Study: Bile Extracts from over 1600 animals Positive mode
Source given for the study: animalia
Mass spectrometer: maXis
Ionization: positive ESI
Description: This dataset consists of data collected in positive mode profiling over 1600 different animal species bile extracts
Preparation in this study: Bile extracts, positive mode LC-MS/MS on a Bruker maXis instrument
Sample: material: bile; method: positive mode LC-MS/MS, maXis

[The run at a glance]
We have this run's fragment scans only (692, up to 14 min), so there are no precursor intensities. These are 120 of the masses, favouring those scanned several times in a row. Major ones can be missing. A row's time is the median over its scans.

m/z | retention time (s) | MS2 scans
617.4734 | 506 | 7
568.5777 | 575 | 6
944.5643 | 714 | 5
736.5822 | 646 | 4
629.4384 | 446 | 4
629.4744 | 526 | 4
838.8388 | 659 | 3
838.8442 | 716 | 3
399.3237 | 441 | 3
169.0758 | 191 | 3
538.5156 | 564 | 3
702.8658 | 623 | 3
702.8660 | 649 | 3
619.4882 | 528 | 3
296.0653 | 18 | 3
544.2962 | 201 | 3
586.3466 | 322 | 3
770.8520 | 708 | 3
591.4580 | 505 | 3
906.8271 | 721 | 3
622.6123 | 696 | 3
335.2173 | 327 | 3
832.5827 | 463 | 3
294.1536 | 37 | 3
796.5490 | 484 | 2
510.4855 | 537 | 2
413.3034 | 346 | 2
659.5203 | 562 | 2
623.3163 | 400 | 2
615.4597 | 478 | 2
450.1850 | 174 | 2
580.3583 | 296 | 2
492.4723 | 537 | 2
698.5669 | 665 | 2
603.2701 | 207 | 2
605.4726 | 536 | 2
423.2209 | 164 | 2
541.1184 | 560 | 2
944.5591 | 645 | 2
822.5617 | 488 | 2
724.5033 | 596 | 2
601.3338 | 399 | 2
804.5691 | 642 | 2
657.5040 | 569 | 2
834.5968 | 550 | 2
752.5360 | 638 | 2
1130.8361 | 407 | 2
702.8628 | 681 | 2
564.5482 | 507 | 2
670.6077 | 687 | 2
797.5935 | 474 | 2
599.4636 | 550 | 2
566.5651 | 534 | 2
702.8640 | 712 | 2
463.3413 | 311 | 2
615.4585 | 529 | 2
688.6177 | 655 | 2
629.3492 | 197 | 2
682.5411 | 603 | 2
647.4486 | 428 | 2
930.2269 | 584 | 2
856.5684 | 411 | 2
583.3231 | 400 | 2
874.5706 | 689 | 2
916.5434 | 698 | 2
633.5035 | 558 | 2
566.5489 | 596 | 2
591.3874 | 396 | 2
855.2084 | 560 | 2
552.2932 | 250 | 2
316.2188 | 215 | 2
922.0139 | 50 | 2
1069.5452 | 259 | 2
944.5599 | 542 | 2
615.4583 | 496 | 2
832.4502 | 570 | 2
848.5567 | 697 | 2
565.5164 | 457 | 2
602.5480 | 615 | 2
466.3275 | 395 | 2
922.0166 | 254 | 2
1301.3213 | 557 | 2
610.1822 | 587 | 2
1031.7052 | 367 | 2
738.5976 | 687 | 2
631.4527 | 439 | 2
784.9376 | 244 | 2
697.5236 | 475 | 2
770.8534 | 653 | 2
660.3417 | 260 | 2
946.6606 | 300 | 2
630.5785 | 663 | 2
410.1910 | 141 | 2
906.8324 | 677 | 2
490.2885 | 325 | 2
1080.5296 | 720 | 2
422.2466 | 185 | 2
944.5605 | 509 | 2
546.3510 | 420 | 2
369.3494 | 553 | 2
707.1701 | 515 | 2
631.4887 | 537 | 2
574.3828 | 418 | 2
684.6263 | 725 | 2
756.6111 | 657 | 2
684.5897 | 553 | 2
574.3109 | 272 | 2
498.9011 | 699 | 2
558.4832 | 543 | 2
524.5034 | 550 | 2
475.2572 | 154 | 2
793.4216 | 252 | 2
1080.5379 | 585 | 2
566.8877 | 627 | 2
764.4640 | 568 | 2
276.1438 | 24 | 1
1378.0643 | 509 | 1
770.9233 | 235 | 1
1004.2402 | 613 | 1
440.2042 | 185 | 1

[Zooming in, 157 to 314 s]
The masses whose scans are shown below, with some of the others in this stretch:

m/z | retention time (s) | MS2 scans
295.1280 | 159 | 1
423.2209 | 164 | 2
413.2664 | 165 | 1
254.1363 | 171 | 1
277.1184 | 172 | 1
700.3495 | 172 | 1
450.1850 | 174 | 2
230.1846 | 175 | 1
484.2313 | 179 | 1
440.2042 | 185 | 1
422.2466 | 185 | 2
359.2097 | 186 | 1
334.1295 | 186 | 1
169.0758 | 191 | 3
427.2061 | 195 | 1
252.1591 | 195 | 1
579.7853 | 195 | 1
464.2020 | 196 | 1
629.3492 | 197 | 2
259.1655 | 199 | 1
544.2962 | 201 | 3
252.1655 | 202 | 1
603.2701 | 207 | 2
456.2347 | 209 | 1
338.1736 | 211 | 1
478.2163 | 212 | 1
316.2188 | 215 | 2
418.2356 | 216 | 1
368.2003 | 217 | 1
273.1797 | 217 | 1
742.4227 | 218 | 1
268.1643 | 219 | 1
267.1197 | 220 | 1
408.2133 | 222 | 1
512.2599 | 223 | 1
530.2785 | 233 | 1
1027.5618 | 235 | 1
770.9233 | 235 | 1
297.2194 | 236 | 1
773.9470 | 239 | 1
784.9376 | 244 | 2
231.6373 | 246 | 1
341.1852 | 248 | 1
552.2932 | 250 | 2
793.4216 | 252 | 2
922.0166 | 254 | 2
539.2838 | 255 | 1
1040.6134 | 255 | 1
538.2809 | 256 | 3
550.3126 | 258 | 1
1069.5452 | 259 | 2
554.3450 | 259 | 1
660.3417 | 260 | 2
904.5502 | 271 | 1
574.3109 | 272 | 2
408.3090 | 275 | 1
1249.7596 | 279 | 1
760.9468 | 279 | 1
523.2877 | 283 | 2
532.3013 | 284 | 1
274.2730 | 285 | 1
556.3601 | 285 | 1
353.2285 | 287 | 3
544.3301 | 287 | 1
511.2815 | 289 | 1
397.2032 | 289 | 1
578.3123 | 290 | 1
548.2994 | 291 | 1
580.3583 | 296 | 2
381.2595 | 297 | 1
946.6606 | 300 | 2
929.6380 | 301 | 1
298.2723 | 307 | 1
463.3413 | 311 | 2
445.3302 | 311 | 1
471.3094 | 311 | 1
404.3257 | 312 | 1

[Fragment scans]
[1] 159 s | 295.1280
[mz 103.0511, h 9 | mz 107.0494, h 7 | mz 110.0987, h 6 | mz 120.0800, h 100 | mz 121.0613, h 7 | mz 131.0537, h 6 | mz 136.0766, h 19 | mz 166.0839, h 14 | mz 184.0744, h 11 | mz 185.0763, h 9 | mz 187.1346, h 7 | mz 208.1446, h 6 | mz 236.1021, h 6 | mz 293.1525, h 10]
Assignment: Best ion formula, uncertain: C14H19N2O5+. Estimated probability 0.66.
Annotated peaks: 103.0511 = C3H7N2O2+; 107.0494 = C7H7O+; 120.0800 = C8H10N+; 121.0613 = C3H9N2O3+; 136.0766 = C8H10NO+; 166.0839 = C9H12NO2+
Structure candidates for C14H18N2O5 [M+H]+, most likely first: 18% Glutamylphenylalanine, NC(CCC(=O)NC(Cc1ccccc1)C(=O)O)C(=O)O; 82% none of these

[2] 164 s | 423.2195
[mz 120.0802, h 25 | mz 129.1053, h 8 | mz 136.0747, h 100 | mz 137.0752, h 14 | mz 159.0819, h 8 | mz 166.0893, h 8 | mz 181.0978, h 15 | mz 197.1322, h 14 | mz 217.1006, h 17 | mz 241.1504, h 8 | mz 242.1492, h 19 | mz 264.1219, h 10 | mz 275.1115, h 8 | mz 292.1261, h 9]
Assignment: Best ion formula, uncertain: C20H31N4O6+. This spectrum alone may not be enough to confirm it. Estimated probability 0.66.
Annotated peaks: 120.0802 = C8H10N+; 136.0747 = C8H10NO+; 181.0978 = C9H13N2O2+; 197.1322 = C15H17+; 217.1006 = C17H13+; 241.1504 = C7H21N4O5+; 242.1492 = C11H20N3O3+; 264.1219 = C14H18NO4+; 275.1115 = C13H15N4O3+; 292.1261 = C14H18N3O4+
Structure candidates for C20H30N4O6 [M+H]+, most likely first: 14% Glu-Lys-Phe, NCCCCC(NC(=O)C(N)CCC(=O)O)C(=O)NC(Cc1ccccc1)C(=O)O; 86% none of these

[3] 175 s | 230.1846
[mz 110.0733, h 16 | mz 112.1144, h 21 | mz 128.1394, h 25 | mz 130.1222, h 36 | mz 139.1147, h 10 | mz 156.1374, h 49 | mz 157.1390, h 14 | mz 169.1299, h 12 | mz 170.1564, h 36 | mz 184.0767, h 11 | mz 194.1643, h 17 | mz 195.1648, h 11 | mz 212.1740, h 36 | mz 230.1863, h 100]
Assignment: Mass differences fit H2O to 212.1740, 2 H2O to 194.1643. Candidate ion formulas, none certain: C11H24N3O2+ 0.48. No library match.

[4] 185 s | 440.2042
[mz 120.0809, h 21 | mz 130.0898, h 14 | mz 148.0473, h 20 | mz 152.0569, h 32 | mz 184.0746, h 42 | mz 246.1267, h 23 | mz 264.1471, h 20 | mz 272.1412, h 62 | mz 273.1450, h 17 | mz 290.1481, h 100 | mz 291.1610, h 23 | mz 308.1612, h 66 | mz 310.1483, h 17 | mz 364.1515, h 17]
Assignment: Mass differences fit C5H8O4 to 308.1612. Fragments with one fitting formula: 120.0809 C8H10N+. Commonly read as 120.0809 (phenylalanine immonium), though other structures fit. No formula scored well. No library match.

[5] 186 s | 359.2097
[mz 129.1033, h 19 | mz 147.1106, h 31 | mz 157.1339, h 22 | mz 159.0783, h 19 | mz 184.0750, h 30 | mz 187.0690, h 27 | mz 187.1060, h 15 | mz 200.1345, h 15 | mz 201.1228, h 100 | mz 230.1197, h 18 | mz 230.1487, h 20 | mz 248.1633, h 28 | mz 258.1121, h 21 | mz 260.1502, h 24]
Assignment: Fragments with one fitting formula: 147.1106 C6H15N2O2+, 129.1033 C6H13N2O+. No formula scored well. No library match.

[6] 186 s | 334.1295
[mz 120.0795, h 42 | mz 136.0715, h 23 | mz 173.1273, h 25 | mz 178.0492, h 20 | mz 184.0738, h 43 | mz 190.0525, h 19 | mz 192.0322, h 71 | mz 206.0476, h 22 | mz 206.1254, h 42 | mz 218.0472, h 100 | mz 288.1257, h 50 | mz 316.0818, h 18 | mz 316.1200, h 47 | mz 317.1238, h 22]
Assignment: Mass differences fit H2O to 316.1200, CH2O2 to 288.1257. No formula scored well. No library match.

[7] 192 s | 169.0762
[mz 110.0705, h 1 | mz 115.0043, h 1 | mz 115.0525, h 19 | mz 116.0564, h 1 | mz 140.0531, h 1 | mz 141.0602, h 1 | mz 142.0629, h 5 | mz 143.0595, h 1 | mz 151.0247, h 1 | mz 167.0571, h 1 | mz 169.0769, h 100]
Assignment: Likely formula C11H8N2 ([M+H]+, ion C11H9N2+). Estimated probability 0.87.
Annotated peaks: 115.0525 = C9H7+ (loss of C2H2N2); 142.0629 = C10H8N+ (loss of HCN); 169.0769 = precursor
Structure candidates for C11H8N2 [M+H]+, most likely first: 6% Norharman, c1ccc2c(c1)[nH]c1cnccc12; 5% Carboline, c1ccc2c(c1)[nH]c1ncccc12; 89% none of these

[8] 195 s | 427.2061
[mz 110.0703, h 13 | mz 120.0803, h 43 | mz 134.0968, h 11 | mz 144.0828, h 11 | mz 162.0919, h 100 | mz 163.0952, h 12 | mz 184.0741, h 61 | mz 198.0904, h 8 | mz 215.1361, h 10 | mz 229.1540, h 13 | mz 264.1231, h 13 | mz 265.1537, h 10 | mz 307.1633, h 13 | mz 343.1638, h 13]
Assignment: Mass differences fit C6H10O5 to 265.1537. Candidate ion formulas, none certain: C20H31N2O8+ 0.14. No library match.

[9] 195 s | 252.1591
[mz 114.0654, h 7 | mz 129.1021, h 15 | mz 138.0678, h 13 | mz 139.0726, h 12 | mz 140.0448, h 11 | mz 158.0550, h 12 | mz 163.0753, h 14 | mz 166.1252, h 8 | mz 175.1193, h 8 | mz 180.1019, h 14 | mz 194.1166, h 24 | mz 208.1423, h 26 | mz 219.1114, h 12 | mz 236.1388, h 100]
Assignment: Best ion formula, uncertain: C14H22NO3+. Estimated probability 0.54.
Annotated peaks: 163.0753 = C10H11O2+ (loss of C4H11NO); 180.1019 = C10H14NO2+ (loss of C4H8O); 194.1166 = C11H16NO2+ (loss of C3H6O)

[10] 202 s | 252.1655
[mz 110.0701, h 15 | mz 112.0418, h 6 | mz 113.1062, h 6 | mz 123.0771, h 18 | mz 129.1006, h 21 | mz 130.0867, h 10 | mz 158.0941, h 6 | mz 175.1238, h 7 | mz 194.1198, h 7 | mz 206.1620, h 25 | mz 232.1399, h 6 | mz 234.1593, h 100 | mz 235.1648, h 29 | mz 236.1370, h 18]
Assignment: Mass differences fit CH2O2 to 206.1620. Fragments with one fitting formula: 113.1062 C6H13N2+. No formula scored well. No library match.

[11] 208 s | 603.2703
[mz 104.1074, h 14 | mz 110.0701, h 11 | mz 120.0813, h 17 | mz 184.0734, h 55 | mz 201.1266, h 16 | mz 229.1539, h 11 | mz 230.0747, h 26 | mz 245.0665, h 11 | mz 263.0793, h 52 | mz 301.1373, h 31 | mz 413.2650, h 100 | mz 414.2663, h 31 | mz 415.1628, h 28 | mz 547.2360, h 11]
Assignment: Fragments with one fitting formula: 104.1074 C5H14NO+. No formula scored well. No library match.

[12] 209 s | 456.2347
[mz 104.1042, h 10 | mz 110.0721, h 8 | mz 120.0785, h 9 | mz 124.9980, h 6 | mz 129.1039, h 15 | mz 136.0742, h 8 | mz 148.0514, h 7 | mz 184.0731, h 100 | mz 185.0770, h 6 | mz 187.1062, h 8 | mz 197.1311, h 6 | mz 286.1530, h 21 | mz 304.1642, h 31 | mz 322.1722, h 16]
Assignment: A weak lead: LPC 11:1;O2, C19H38NO9P, [M+H]+. This scan alone may not settle the call. Estimated probability 0.74.
Annotated peaks: 124.9980 = C2H6O4P+; 136.0742 = C8H10NO+; 304.1642 = C14H27NO4P+

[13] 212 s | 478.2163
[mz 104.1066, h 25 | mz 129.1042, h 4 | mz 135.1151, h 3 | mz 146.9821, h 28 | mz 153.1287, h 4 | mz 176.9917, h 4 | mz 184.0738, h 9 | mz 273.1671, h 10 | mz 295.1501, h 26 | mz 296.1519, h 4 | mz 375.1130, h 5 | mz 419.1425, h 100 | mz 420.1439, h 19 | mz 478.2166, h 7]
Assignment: Appears at about the same time as scan 12, and together they fit one molecule, C19H38NO9P, as [M+H]+ there and [M+Na]+ here. A weak lead: LPC 11:1;O2, C19H38NO9P, [M+Na]+. Estimated probability 0.59.
Annotated peaks: 104.1066 = C5H14NO+; 176.9917 = C3H7NaO5P+; 375.1130 = C14H25NaO8P+; 419.1425 = C16H29NaO9P+ (loss of C3H9N); 478.2166 = precursor

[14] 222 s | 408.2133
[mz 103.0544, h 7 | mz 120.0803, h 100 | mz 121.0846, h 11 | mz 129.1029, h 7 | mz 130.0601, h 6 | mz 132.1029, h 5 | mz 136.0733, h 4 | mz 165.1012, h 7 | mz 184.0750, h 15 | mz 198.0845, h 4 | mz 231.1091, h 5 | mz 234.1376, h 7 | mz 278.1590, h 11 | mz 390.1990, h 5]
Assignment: Best ion formula, uncertain: C20H30N3O6+. Estimated probability 0.56.
Annotated peaks: 103.0544 = C8H7+; 120.0803 = C8H10N+; 129.1029 = C6H13N2O+; 130.0601 = C4H8N3O2+; 132.1029 = C6H14NO2+; 165.1012 = C9H13N2O+; 278.1590 = C12H24NO6+; 390.1990 = C20H28N3O5+ (loss of H2O)

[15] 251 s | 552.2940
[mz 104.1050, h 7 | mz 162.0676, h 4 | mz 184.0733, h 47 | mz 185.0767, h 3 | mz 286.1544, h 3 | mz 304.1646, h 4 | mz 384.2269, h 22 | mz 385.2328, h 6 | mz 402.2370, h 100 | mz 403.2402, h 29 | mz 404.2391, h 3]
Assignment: Fragments with one fitting formula: 104.1050 C5H14NO+. Candidate ion formulas, none certain: C27H47NNaO7S+ 0.13. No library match.

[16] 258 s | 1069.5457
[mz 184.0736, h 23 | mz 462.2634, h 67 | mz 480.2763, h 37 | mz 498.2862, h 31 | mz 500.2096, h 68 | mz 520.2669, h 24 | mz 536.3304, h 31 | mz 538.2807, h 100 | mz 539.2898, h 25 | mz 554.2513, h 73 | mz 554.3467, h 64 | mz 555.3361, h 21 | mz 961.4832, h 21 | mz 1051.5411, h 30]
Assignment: Ion formula C52H90KN2O14S2+; adduct and structure open. This ion alone may not settle the call. Estimated probability 0.93.
Annotated peaks: 1051.5411 = C52H88KN2O13S2+ (loss of H2O)

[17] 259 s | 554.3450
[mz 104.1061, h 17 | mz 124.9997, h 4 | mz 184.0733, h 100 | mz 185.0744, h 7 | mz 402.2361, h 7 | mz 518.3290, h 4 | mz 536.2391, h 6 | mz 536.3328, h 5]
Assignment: Likely formula C26H52NO9P ([M+H]+, ion C26H53NO9P+). Estimated probability 0.95. Class: Glycerophospholipids.
Annotated peaks: 104.1061 = C5H14NO+; 124.9997 = C2H6O4P+; 536.3328 = C26H51NO8P+ (loss of H2O)
Structure candidates for C26H52NO9P [M+H]+, most likely first: 9% CC(=O)OC(COCCCCCCCCCCCCCCCC(=O)O)COP(=O)([O-])OCC[N+](C)(C)C; 91% none of these

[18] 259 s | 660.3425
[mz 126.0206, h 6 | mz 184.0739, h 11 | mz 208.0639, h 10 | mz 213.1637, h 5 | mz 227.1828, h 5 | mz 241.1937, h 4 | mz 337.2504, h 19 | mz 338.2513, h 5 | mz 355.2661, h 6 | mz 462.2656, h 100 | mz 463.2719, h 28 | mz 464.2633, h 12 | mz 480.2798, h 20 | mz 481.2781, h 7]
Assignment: Best ion formula, uncertain: C32H54NO11S+. Estimated probability 0.63.
Annotated peaks: 126.0206 = C2H8NO3S+; 208.0639 = C7H14NO4S+; 213.1637 = C16H21+; 227.1828 = C14H27S+; 241.1937 = C18H25+; 337.2504 = C24H33O+; 355.2661 = C21H39O2S+

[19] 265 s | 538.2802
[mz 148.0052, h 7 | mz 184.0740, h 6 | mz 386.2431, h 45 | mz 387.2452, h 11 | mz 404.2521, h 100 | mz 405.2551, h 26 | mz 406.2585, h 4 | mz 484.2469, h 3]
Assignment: Likely Taurocholic acid, CC(CCC(=O)NCCS(=O)(=O)O)C1CCC2C3C(O)CC4CC(O)CCC4(C)C3CC(O)C12C or a close isomer (C26H45NO7S, [M+Na]+). This scan alone may not settle the call. Estimated probability 0.71.
Annotated peaks: 148.0052 = C4H6NO3S+
Structure candidates for C26H45NO7S [M+Na]+, most likely first: 5% CC(CCC(=O)NCCS(=O)(=O)O)C1CCC2C3C(O)CC4CC(O)CCC4(C)C3(O)CCC12C; 5% Taurocholic acid, CC(CCC(=O)NCCS(=O)(=O)O)C1CCC2C3C(O)CC4CC(O)CCC4(C)C3CC(O)C12C; 4% CC(CCC(=O)NCCS(=O)(=O)O)C1CCC2(O)C3C(O)CC4CC(O)CCC4(C)C3CCC12C; 4% CC(CCC(=O)NCCS(=O)(=O)O)C1CCC2C3C(O)CC4CC(O)CCC4(C)C3C(O)CC12C; 3% CC(CCC(=O)NCCS(=O)(=O)O)C1CCC2C3CC(O)C4CC(O)CCC4(C)C3CC(O)C12C; 79% none of these

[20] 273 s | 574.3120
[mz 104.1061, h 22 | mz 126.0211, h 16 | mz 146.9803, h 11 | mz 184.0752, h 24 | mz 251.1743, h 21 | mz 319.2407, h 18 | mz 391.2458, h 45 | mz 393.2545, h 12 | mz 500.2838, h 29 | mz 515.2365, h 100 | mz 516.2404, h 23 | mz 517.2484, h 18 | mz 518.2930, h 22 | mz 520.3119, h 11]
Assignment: Best ion formula, uncertain: C26H50NNaO9P+. This scan alone may not settle the call. Estimated probability 0.68.
Annotated peaks: 104.1061 = C5H14NO+; 146.9803 = C2H5NaO4P+; 515.2365 = C23H41NaO9P+ (loss of C3H9N); 517.2484 = C23H43NaO9P+ (loss of C3H7N)

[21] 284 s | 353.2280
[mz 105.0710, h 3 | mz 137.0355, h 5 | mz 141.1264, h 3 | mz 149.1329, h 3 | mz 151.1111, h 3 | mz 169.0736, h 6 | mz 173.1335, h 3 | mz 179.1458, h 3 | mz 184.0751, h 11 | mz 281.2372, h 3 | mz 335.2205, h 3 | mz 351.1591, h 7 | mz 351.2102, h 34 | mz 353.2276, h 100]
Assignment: Fragments with one fitting formula: 149.1329 C11H17+. Candidate ion formulas, none certain: C15H33N2O7+ 0.12. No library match.

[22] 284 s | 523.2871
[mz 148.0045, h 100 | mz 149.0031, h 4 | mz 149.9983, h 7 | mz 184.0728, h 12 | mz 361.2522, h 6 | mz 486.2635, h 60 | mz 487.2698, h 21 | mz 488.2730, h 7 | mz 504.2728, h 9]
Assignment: Likely Taurodeoxycholic acid, CC(CCC(=O)NCCS(=O)(=O)O)C1CCC2C3CCC4CC(O)CCC4(C)C3CC(O)C12C or a close isomer (C26H45NO6S, [M+Na]+). The selected precursor is its M+1 isotope peak. Estimated probability 0.71.

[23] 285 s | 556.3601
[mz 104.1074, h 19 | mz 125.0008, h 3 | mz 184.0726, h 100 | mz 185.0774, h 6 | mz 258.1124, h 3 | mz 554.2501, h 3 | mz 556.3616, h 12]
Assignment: A weak lead: LPC 18:0;O2, C26H54NO9P, [M+H]+. Estimated probability 0.78.
Annotated peaks: 104.1074 = C5H14NO+

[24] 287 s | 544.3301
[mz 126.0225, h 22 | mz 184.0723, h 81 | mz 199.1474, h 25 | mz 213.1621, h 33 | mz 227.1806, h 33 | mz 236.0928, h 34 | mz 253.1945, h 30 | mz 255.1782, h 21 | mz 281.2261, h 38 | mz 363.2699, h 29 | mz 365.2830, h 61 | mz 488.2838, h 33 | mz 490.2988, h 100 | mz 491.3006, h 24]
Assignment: Mass differences fit 3 H2O to 490.2988. Candidate ion formulas, none certain: C28H50NO7S+ 0.29. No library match. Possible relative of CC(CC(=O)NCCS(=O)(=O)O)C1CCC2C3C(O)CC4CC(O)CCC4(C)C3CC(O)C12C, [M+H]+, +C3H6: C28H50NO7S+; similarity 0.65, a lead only.

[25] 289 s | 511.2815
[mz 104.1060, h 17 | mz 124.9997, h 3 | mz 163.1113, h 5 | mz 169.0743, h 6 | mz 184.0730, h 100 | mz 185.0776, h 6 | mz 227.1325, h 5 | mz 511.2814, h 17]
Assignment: Fragments with one fitting formula: 104.1060 C5H14NO+. Commonly read as 104.1060 (choline), though other structures fit. Candidate ion formulas, none certain: C26H43N2O6S+ 0.09. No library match.

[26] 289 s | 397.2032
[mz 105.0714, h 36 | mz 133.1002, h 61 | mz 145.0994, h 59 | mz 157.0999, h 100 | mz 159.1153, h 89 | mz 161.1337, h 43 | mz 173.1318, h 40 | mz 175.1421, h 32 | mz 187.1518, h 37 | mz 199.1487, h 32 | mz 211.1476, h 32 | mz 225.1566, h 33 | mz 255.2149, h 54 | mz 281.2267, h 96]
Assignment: [M+H]+ of C21H32O5S, probably pregnenolone sulfate, CC(=O)C1CCC2C3CC=C4CC(OS(=O)(=O)O)CCC4(C)C3CCC12C. Estimated probability 0.80. Class: Steroids and steroid derivatives.
Annotated peaks: 105.0714 = C5H13S+; 133.1002 = C10H13+; 145.0994 = C11H13+; 157.0999 = C12H13+; 159.1153 = C12H15+; 161.1337 = C9H21S+; 173.1318 = C13H17+; 187.1518 = C11H23S+; 211.1476 = C16H19+; 281.2267 = C18H33S+
Structure candidates for C21H32O5S [M+H]+, most likely first: 80% pregnenolone sulfate, CC(=O)C1CCC2C3CC=C4CC(OS(=O)(=O)O)CCC4(C)C3CCC12C; 20% none of these

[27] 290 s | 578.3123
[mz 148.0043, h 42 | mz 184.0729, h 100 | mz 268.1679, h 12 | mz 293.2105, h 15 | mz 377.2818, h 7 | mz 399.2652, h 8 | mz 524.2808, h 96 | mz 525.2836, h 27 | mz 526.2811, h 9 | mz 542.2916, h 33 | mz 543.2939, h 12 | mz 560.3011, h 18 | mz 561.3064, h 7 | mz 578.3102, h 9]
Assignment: Mass differences fit H2O to 560.3011, 2 H2O to 542.2916, 3 H2O to 524.2808. Candidate ion formulas, none certain: C31H48NO7S+ 0.27. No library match. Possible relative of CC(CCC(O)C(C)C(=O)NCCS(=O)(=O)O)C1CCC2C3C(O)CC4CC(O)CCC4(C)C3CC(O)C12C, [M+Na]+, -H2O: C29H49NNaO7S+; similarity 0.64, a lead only.

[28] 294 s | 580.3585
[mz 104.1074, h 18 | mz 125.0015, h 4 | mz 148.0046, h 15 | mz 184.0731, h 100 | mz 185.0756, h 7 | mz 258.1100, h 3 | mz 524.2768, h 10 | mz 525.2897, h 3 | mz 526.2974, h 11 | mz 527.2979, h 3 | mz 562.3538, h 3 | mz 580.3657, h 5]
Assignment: Best ion formula, uncertain: C28H55NO9P+. Estimated probability 0.66.
Annotated peaks: 104.1074 = C5H14NO+; 580.3657 = precursor

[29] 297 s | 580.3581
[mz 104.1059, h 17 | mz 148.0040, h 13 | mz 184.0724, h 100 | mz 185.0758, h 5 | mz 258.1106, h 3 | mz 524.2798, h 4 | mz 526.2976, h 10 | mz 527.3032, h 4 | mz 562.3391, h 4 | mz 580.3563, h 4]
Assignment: Best ion formula, uncertain: C28H55NO9P+. Estimated probability 0.65.
Annotated peaks: 104.1059 = C5H14NO+; 580.3563 = precursor

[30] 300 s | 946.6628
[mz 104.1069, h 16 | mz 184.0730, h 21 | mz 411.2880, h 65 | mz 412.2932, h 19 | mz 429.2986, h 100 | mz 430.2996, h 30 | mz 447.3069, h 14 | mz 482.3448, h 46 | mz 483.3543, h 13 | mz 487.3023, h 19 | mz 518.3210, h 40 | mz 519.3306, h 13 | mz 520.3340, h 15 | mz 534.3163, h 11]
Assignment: Best ion formula, uncertain: C54H92NO12+. This ion alone may not settle the call. Estimated probability 0.77.
Annotated peaks: 104.1069 = C5H14NO+; 411.2880 = C27H39O3+; 429.2986 = C27H41O4+; 518.3210 = C33H44NO4+; 519.3306 = C30H47O7+

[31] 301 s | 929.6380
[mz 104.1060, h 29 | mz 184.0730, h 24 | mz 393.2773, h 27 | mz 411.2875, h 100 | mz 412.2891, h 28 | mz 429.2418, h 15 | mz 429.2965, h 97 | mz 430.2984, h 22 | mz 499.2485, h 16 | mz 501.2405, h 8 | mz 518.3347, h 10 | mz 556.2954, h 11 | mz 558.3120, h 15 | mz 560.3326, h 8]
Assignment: Best ion formula, uncertain: C54H89O12+. This ion alone may not settle the call. Estimated probability 0.83.
Annotated peaks: 393.2773 = C27H37O2+; 411.2875 = C27H39O3+; 429.2418 = C29H33O3+; 429.2965 = C27H41O4+; 501.2405 = C35H33O3+

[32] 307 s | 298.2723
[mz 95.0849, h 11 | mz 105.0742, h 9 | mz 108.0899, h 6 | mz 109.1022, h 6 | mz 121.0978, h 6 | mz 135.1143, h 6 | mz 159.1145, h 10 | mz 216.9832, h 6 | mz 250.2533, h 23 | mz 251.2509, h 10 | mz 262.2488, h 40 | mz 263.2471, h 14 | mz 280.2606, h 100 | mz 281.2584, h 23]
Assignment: Likely formula C18H35NO2 ([M+H]+, ion C18H36NO2+). Estimated probability 0.81.
Annotated peaks: 95.0849 = C7H11+; 109.1022 = C8H13+; 250.2533 = C17H32N+ (loss of CH4O2); 280.2606 = C18H34NO+ (loss of H2O)

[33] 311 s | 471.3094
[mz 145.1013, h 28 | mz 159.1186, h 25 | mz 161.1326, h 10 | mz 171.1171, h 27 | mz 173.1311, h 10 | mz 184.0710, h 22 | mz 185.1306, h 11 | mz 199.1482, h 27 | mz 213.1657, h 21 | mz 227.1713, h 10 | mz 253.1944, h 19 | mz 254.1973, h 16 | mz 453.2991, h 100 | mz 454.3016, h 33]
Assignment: Best ion formula, uncertain: C27H44NaO5+. This ion alone may not settle the call. Estimated probability 0.86.
Annotated peaks: 145.1013 = C11H13+; 161.1326 = C12H17+; 171.1171 = C13H15+; 199.1482 = C15H19+; 453.2991 = C27H42NaO4+ (loss of H2O)

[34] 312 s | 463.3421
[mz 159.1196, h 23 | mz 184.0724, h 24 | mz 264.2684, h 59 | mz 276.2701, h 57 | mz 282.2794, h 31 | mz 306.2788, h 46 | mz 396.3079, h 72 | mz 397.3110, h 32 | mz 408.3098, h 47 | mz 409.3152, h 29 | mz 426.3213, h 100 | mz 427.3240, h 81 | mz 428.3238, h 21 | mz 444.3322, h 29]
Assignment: Ion formula C28H47O5+; adduct and structure open. This scan alone may not settle the call. Some main peaks are unassigned, so the spectrum may be mixed.

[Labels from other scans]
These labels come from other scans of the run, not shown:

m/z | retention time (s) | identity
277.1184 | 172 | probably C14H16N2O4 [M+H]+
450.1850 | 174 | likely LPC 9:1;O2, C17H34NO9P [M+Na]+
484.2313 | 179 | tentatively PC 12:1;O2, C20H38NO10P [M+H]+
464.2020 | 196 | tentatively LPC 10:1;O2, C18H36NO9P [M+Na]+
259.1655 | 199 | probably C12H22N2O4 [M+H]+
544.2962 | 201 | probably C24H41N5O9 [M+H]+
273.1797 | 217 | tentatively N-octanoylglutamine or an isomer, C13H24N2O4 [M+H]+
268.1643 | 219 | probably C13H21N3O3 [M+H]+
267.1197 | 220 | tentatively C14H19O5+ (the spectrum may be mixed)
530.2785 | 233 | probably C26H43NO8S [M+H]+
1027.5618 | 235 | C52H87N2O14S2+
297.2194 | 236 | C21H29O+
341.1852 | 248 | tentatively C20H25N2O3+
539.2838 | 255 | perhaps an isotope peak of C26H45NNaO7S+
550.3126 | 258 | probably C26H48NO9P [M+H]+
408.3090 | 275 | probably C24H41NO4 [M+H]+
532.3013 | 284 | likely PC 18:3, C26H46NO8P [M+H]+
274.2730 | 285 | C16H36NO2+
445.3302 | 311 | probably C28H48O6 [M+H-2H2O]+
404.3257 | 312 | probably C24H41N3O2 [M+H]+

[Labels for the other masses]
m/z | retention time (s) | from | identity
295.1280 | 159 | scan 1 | tentatively C14H19N2O5+
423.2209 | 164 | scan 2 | tentatively C20H31N4O6+
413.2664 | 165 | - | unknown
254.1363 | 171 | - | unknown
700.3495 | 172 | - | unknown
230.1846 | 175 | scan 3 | unknown
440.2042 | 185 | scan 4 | unknown
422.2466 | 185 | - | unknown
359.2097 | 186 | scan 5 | unknown
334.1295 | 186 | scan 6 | unknown
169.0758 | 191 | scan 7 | probably C11H8N2 [M+H]+
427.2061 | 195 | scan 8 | unknown
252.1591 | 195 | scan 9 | tentatively C14H22NO3+
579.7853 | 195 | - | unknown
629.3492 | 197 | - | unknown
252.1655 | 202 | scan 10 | unknown
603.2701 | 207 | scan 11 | unknown
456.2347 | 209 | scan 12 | tentatively LPC 11:1;O2, C19H38NO9P [M+H]+
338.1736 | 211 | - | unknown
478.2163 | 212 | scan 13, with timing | probably [M+Na]+ of the molecule that gives 456.2347 (tentatively LPC 11:1;O2)
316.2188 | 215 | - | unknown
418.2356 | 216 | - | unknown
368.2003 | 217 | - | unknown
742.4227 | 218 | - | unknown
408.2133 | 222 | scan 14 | tentatively C20H30N3O6+
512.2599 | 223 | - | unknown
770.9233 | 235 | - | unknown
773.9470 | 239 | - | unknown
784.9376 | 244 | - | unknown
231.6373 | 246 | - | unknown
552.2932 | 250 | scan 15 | unknown
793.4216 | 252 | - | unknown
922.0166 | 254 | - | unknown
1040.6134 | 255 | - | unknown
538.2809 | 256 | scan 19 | likely Taurocholic acid or an isomer, C26H45NO7S [M+Na]+
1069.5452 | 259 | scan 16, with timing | probably [2M+K]+ of the molecule that gives 538.2809 (likely Taurocholic acid or an isomer)
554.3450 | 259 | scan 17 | probably C26H52NO9P [M+H]+
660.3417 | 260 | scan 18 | tentatively C32H54NO11S+
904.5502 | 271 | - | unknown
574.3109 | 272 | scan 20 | tentatively C26H50NNaO9P+
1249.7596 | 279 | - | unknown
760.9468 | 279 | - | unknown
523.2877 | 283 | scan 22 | perhaps an isotope peak of C26H45NNaO6S+
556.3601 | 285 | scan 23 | tentatively LPC 18:0;O2, C26H54NO9P [M+H]+
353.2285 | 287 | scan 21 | unknown
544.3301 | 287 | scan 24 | unknown
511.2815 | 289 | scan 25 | unknown
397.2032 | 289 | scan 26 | likely pregnenolone sulfate, C21H32O5S [M+H]+
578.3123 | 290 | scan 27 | unknown
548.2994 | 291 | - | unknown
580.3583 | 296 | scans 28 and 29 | tentatively C28H55NO9P+
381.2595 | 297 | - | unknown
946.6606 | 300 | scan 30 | tentatively C54H92NO12+
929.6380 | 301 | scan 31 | tentatively C54H89O12+
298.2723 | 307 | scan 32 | probably C18H35NO2 [M+H]+
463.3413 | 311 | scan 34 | probably C28H47O5+ (the spectrum may be mixed)
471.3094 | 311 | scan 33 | tentatively C27H44NaO5+

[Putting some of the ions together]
- At 209 s, 2 masses probably come from one molecule, tentatively LPC 11:1;O2 (C19H38NO9P): 456.2347 [M+H]+ and 478.2163 [M+Na]+.
- At 256 s, 2 masses probably come from one molecule, likely Taurocholic acid or an isomer (C26H45NO7S): 538.2809 [M+Na]+ and 1069.5452 [2M+K]+.